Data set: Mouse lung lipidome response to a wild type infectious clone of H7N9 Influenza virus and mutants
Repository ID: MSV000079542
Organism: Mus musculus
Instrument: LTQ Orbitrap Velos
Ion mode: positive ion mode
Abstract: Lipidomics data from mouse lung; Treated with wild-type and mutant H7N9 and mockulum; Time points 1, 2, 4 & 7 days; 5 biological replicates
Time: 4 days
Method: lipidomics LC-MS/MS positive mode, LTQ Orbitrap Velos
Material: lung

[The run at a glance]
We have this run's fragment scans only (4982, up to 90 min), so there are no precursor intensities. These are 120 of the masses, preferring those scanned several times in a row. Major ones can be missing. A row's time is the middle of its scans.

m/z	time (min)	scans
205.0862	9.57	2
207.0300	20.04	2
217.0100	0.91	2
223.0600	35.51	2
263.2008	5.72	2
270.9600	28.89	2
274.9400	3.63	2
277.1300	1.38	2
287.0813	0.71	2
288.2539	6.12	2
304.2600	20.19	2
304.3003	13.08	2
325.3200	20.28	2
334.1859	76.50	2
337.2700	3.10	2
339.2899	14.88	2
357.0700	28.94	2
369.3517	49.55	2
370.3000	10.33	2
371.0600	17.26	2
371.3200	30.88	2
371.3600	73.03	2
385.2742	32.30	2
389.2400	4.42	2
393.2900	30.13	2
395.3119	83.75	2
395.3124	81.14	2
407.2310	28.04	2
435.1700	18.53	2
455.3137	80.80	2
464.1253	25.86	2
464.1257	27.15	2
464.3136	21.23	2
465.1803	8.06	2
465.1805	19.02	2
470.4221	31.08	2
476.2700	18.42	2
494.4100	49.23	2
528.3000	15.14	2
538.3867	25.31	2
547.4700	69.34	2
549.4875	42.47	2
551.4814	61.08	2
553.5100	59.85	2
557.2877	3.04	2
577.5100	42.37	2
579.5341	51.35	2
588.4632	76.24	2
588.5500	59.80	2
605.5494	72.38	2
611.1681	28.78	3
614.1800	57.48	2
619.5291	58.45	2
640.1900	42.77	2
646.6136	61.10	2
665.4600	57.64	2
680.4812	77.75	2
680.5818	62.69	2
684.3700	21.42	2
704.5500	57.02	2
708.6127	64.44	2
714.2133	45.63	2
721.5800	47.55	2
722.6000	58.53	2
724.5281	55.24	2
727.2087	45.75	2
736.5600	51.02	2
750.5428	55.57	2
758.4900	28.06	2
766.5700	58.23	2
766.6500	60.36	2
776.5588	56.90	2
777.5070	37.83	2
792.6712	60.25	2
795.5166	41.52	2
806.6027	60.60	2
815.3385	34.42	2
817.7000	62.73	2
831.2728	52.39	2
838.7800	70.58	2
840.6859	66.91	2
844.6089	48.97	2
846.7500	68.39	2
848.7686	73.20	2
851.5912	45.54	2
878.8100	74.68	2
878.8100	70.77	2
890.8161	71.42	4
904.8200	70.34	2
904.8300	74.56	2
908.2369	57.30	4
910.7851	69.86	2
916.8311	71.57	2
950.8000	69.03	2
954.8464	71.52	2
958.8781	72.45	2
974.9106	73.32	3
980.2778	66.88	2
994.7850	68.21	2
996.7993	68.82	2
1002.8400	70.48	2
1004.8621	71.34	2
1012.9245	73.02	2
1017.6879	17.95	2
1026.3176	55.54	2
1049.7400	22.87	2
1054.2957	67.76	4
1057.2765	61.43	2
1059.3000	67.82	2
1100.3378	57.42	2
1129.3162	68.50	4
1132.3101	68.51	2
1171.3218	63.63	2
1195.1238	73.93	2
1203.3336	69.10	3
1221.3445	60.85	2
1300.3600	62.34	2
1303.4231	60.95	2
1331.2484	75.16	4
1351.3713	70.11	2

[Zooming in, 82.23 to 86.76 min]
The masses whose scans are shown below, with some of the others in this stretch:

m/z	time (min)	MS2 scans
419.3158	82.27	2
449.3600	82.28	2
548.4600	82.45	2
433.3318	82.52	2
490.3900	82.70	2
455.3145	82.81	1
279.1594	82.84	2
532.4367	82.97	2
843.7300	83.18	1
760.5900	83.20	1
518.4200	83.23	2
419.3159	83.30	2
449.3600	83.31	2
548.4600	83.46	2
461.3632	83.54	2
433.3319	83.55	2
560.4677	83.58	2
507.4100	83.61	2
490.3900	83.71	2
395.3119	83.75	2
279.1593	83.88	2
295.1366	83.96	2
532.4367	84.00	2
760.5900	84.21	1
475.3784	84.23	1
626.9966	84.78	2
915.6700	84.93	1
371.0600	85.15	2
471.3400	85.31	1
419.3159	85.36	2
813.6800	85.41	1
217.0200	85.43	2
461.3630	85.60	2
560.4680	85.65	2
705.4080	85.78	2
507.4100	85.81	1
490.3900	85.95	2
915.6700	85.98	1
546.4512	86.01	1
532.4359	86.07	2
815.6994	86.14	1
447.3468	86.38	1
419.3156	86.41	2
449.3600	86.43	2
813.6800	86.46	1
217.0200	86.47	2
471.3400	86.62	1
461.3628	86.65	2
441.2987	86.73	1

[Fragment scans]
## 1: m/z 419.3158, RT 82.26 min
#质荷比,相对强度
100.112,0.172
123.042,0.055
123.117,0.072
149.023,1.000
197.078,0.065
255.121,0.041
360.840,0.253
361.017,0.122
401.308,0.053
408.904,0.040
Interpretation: Tentatively Diisononyl phthalate, CC(C)CCCCCCOC(=O)c1ccccc1C(=O)OCCCCCCC(C)C or a related isomer (C26H42O4, [M+H]+).
Possible structures for C26H42O4 [M+H]+ (probability): Diisononyl phthalate, CC(C)CCCCCCOC(=O)c1ccccc1C(=O)OCCCCCCC(C)C (0.50) | not listed (0.50)
Peak formulas, by exact mass: 123.117 C9H15+ | 149.023 C8H5O3+ | 401.308 C26H41O3+ loss of H2O

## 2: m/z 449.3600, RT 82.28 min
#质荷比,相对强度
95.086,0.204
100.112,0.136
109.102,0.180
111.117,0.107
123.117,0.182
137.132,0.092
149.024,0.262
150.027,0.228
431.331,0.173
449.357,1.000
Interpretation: Fragments with one fitting formula: 137.132 C10H17+, 123.117 C9H15+, 111.117 C8H15+, 109.102 C8H13+, 100.112 C6H14N+, 95.086 C7H11+. No formula scored well. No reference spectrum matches.

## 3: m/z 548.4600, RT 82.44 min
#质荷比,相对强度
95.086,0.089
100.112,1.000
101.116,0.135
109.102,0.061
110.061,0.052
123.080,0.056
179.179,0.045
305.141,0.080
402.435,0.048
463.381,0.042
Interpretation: Fragments with one fitting formula: 109.102 C8H13+, 100.112 C6H14N+, 95.086 C7H11+. No formula scored well. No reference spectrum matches.

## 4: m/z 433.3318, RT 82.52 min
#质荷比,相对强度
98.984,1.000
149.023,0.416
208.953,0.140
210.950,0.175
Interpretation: Ion formula probably C27H45O4+. Some main peaks are unassigned, so the spectrum may be mixed.

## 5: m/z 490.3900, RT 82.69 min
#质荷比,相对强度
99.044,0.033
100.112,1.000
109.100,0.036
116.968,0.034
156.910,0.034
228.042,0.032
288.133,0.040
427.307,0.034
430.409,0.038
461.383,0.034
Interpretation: Ion formula probably C30H52NO4+. A better scan would help confirm this.
Peak formulas, by exact mass: 100.112 C6H14N+

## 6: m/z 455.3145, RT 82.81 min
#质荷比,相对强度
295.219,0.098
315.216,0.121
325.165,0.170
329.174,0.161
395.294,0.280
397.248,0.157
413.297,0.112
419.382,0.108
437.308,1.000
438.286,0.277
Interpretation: Ion formula probably C29H43O4+.
Peak formulas, by exact mass: 329.174 C20H25O4+ | 395.294 C27H39O2+ loss of C2H4O2 | 437.308 C29H41O3+ loss of H2O

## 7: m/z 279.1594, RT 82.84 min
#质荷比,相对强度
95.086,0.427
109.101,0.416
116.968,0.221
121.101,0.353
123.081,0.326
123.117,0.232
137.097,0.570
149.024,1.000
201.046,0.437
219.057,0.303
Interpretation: Ion C16H23O4+, likely [M+H]+ of C16H22O4; structure open.
Possible structures for C16H22O4 [M+H]+ (probability): Dibutyl phthalate, CCCCOC(=O)c1ccccc1C(=O)OCCCC (0.12) | not listed (0.88)
Peak formulas, by exact mass: 95.086 C7H11+ | 109.101 C8H13+ | 121.101 C9H13+ | 123.081 C8H11O+ | 123.117 C9H15+ | 137.097 C9H13O+ | 149.024 C8H5O3+

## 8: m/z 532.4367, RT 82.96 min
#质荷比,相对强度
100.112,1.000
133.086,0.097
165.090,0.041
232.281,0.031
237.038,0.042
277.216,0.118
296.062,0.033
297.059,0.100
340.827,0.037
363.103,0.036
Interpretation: Ion formula probably C33H58NO4+. A better scan would help confirm this.
Peak formulas, by exact mass: 100.112 C6H14N+ | 165.090 C10H13O2+ | 277.216 C18H29O2+

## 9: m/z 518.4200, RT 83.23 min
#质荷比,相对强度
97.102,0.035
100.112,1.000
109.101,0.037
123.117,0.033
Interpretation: Fragments with one fitting formula: 100.112 C6H14N+. Tentative formulas, best first: C32H56NO4+, score 0.80. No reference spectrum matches.

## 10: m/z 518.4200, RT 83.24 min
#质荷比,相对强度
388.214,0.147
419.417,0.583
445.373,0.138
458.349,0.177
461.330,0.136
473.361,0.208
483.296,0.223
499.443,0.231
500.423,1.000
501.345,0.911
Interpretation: Ion formula probably C32H56NO4+. Some main peaks are unassigned, so the spectrum may be mixed.

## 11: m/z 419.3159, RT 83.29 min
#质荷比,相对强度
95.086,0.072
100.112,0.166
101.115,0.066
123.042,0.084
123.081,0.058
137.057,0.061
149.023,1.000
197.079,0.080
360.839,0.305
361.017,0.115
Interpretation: Tentatively Diisononyl phthalate, CC(C)CCCCCCOC(=O)c1ccccc1C(=O)OCCCCCCC(C)C or a related isomer (C26H42O4, [M+H]+).
Peak formulas, by exact mass: 95.086 C7H11+ | 123.081 C8H11O+ | 149.023 C8H5O3+

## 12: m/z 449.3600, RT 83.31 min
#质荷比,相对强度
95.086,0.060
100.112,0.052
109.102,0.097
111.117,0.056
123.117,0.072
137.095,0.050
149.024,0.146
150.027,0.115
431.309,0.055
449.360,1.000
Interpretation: Fragments with one fitting formula: 123.117 C9H15+, 111.117 C8H15+, 109.102 C8H13+, 100.112 C6H14N+, 95.086 C7H11+. No formula scored well. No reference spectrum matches.

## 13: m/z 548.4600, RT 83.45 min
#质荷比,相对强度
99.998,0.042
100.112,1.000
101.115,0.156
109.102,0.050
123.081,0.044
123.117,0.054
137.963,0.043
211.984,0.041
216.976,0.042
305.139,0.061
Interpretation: Fragments with one fitting formula: 123.117 C9H15+, 100.112 C6H14N+. No formula scored well. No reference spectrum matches.

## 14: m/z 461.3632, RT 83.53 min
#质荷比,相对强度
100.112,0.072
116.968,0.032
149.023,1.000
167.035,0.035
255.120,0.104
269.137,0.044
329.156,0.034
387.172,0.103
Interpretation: Fragments with one fitting formula: 100.112 C6H14N+. Tentative formulas, best first: C29H49O4+, score 0.20. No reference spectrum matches.

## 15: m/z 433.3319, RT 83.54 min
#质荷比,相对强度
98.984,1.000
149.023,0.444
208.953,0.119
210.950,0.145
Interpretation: Ion formula probably C27H45O4+. Some main peaks are unassigned, so the spectrum may be mixed.

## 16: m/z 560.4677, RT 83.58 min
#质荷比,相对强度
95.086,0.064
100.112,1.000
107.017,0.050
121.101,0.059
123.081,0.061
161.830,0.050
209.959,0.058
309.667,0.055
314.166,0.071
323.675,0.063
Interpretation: Composition C35H62NO4+; not identified further. A better scan would help confirm this.
Peak formulas, by exact mass: 95.086 C7H11+ | 100.112 C6H14N+ | 121.101 C9H13+ | 123.081 C8H11O+

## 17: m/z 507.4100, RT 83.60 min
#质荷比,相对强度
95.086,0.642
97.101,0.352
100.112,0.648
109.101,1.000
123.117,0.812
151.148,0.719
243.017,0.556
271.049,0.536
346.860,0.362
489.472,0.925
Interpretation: Fragments with one fitting formula: 151.148 C11H19+, 123.117 C9H15+, 109.101 C8H13+, 100.112 C6H14N+, 97.101 C7H13+, 95.086 C7H11+. No formula scored well. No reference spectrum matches.

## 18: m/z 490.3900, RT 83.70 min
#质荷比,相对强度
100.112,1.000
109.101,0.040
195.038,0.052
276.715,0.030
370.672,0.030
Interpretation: Ion formula probably C30H52NO4+. A better scan would help confirm this.
Peak formulas, by exact mass: 100.112 C6H14N+ | 109.101 C8H13+

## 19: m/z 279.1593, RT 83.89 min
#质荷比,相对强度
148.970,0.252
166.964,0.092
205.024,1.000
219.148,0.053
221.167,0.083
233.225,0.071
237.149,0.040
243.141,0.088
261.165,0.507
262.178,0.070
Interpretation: Composition C16H23O4+; not identified further. A better scan would help confirm this. Some main peaks are unassigned, so the spectrum may be mixed.

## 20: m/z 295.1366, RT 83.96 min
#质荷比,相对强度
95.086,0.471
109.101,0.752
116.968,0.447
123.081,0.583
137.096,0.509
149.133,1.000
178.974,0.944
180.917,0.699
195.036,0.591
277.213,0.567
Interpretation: Likely siloxane background ion. A better scan would help confirm this.

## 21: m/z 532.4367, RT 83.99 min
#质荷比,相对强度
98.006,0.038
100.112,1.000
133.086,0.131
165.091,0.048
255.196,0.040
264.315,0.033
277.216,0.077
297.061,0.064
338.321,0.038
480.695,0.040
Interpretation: Ion formula probably C33H58NO4+. A better scan would help confirm this.
Peak formulas, by exact mass: 100.112 C6H14N+ | 165.091 C10H13O2+ | 255.196 C15H27O3+ | 277.216 C18H29O2+

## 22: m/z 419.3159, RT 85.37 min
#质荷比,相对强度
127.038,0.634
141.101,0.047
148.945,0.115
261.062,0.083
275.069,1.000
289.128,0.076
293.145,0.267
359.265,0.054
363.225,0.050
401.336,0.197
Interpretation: Ion formula probably C26H43O4+. A better scan would help confirm this. Some main peaks are unassigned, so the spectrum may be mixed.

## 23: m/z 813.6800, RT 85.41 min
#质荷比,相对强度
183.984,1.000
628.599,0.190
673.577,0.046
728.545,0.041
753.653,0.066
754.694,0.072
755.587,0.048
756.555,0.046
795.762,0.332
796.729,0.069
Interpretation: Ion formula probably C47H94N2O6P+. A better scan would help confirm this. Some main peaks are unassigned, so the spectrum may be mixed.

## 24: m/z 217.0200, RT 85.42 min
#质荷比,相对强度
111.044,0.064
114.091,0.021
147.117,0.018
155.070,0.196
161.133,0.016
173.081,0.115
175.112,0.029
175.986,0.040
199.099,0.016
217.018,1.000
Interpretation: No formula scored well. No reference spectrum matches.

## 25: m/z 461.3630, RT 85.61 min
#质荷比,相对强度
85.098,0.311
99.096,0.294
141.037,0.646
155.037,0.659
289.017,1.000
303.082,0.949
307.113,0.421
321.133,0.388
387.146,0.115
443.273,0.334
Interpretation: Composition C29H49O4+; not identified further. A better scan would help confirm this. Some main peaks are unassigned, so the spectrum may be mixed.

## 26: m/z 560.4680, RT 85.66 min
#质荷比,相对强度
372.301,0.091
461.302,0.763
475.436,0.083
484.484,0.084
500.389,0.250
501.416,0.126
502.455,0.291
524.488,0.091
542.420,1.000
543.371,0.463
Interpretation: Ion formula probably C35H62NO4+. A better scan would help confirm this. Some main peaks are unassigned, so the spectrum may be mixed.

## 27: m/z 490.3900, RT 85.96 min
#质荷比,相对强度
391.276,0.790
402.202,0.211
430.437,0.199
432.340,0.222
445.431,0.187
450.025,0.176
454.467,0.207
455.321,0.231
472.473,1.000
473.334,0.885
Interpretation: Ion formula probably C30H52NO4+. Some main peaks are unassigned, so the spectrum may be mixed.

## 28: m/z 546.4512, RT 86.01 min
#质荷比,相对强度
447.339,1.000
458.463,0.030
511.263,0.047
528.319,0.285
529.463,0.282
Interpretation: Ion formula probably C34H60NO4+. A better scan would help confirm this.

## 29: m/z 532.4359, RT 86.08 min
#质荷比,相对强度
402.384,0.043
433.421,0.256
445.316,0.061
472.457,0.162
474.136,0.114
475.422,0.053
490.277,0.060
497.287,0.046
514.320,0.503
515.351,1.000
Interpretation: Ion formula probably C33H58NO4+. A better scan would help confirm this. Some main peaks are unassigned, so the spectrum may be mixed.

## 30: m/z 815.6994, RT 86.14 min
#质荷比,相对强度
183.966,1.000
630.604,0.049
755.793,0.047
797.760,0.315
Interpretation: Ion formula probably C47H96N2O6P+. A better scan would help confirm this.

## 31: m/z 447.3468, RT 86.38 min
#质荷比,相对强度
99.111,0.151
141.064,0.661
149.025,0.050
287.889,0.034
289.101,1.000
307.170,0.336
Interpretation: Ion formula probably C28H47O4+. A better scan would help confirm this. Some main peaks are unassigned, so the spectrum may be mixed.

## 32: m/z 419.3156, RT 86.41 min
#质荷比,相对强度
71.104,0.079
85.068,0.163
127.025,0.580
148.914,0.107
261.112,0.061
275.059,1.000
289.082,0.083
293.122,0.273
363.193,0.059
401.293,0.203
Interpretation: Ion formula probably C26H43O4+. A better scan would help confirm this. Some main peaks are unassigned, so the spectrum may be mixed.

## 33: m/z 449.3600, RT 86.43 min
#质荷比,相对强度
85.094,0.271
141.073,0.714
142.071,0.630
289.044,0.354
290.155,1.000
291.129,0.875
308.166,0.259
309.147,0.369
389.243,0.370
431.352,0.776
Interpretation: Losses from the precursor: H2O to 431.352. No formula scored well. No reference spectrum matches.

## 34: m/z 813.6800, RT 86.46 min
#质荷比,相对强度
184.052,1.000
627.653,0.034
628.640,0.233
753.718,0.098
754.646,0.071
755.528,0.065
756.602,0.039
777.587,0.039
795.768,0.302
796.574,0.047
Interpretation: Ion formula probably C47H94N2O6P+. A better scan would help confirm this.
Peak formulas, by exact mass: 628.640 C43H82NO+ | 754.646 C45H89NO5P+ loss of C2H5NO

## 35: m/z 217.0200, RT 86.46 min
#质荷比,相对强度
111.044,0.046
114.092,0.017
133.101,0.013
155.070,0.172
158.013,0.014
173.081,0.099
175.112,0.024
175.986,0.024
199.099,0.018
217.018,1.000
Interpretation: No formula scored well. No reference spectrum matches.

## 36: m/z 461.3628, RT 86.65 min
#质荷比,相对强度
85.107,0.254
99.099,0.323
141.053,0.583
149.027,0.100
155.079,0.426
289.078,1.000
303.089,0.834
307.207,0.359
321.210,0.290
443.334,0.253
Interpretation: Composition C29H49O4+; not identified further. A better scan would help confirm this. Some main peaks are unassigned, so the spectrum may be mixed.

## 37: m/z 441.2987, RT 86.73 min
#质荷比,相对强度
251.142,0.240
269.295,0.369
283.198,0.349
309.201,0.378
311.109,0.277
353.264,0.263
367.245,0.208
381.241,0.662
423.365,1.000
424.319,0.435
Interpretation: Ion formula probably C26H42NaO4+. This ion alone may not settle the call.

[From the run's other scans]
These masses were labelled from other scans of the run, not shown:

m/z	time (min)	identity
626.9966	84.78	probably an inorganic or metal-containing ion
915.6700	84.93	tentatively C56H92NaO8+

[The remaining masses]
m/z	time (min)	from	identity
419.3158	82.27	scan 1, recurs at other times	tentatively Diisononyl phthalate or an isomer, C26H42O4 [M+H]+, usually a lab contaminant (perhaps background, or a peak's tail)
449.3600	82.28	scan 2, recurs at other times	unknown (perhaps background, or a peak's tail)
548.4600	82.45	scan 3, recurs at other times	unknown (perhaps background, or a peak's tail)
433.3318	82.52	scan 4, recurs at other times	tentatively C27H45O4+ (the spectrum may be mixed) (perhaps background, or a peak's tail)
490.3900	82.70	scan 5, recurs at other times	tentatively C30H52NO4+ (perhaps background, or a peak's tail)
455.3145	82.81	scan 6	tentatively C29H43O4+
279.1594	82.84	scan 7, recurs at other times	probably C16H22O4 [M+H]+ (perhaps background, or a peak's tail)
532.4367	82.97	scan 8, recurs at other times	tentatively C33H58NO4+ (perhaps background, or a peak's tail)
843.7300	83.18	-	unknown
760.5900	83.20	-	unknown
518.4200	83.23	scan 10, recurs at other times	tentatively C32H56NO4+ (the spectrum may be mixed) (perhaps background, or a peak's tail)
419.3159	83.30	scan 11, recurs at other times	tentatively Diisononyl phthalate or an isomer, C26H42O4 [M+H]+, usually a lab contaminant (perhaps background, or a peak's tail)
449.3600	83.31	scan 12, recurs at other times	unknown (perhaps background, or a peak's tail)
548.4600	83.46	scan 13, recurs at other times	unknown (perhaps background, or a peak's tail)
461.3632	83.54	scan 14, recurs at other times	unknown (perhaps background, or a peak's tail)
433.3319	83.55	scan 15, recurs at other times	tentatively C27H45O4+ (the spectrum may be mixed) (perhaps background, or a peak's tail)
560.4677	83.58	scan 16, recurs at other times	probably C35H62NO4+ (perhaps background, or a peak's tail)
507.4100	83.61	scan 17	unknown
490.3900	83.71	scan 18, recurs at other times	tentatively C30H52NO4+ (perhaps background, or a peak's tail)
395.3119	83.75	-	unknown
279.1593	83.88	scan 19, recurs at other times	probably C16H23O4+ (the spectrum may be mixed) (perhaps background, or a peak's tail)
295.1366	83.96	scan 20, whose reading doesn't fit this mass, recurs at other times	unknown (perhaps background, or a peak's tail)
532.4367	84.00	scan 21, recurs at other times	tentatively C33H58NO4+ (perhaps background, or a peak's tail)
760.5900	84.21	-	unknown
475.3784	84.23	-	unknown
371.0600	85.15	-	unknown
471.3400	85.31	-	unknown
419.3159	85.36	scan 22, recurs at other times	tentatively C26H43O4+ (the spectrum may be mixed) (perhaps background, or a peak's tail)
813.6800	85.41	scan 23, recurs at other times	tentatively C47H94N2O6P+ (the spectrum may be mixed) (perhaps background, or a peak's tail)
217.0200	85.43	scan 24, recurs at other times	unknown (perhaps background, or a peak's tail)
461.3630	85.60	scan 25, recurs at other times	probably C29H49O4+ (the spectrum may be mixed) (perhaps background, or a peak's tail)
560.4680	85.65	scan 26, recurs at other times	tentatively C35H62NO4+ (the spectrum may be mixed) (perhaps background, or a peak's tail)
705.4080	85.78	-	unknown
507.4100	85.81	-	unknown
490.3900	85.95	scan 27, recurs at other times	tentatively C30H52NO4+ (the spectrum may be mixed) (perhaps background, or a peak's tail)
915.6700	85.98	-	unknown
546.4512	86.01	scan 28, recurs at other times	tentatively C34H60NO4+ (perhaps background, or a peak's tail)
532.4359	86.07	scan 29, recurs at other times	tentatively C33H58NO4+ (the spectrum may be mixed) (perhaps background, or a peak's tail)
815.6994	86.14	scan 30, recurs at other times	tentatively C47H96N2O6P+ (perhaps background, or a peak's tail)
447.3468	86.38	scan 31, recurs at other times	tentatively C28H47O4+ (the spectrum may be mixed) (perhaps background, or a peak's tail)
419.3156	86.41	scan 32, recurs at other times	tentatively C26H43O4+ (the spectrum may be mixed) (perhaps background, or a peak's tail)
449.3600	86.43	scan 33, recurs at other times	unknown (perhaps background, or a peak's tail)
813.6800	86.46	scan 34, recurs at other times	tentatively C47H94N2O6P+ (perhaps background, or a peak's tail)
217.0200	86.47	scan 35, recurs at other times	unknown (perhaps background, or a peak's tail)
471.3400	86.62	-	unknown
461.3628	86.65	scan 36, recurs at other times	probably C29H49O4+ (the spectrum may be mixed) (perhaps background, or a peak's tail)
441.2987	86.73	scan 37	tentatively C26H42NaO4+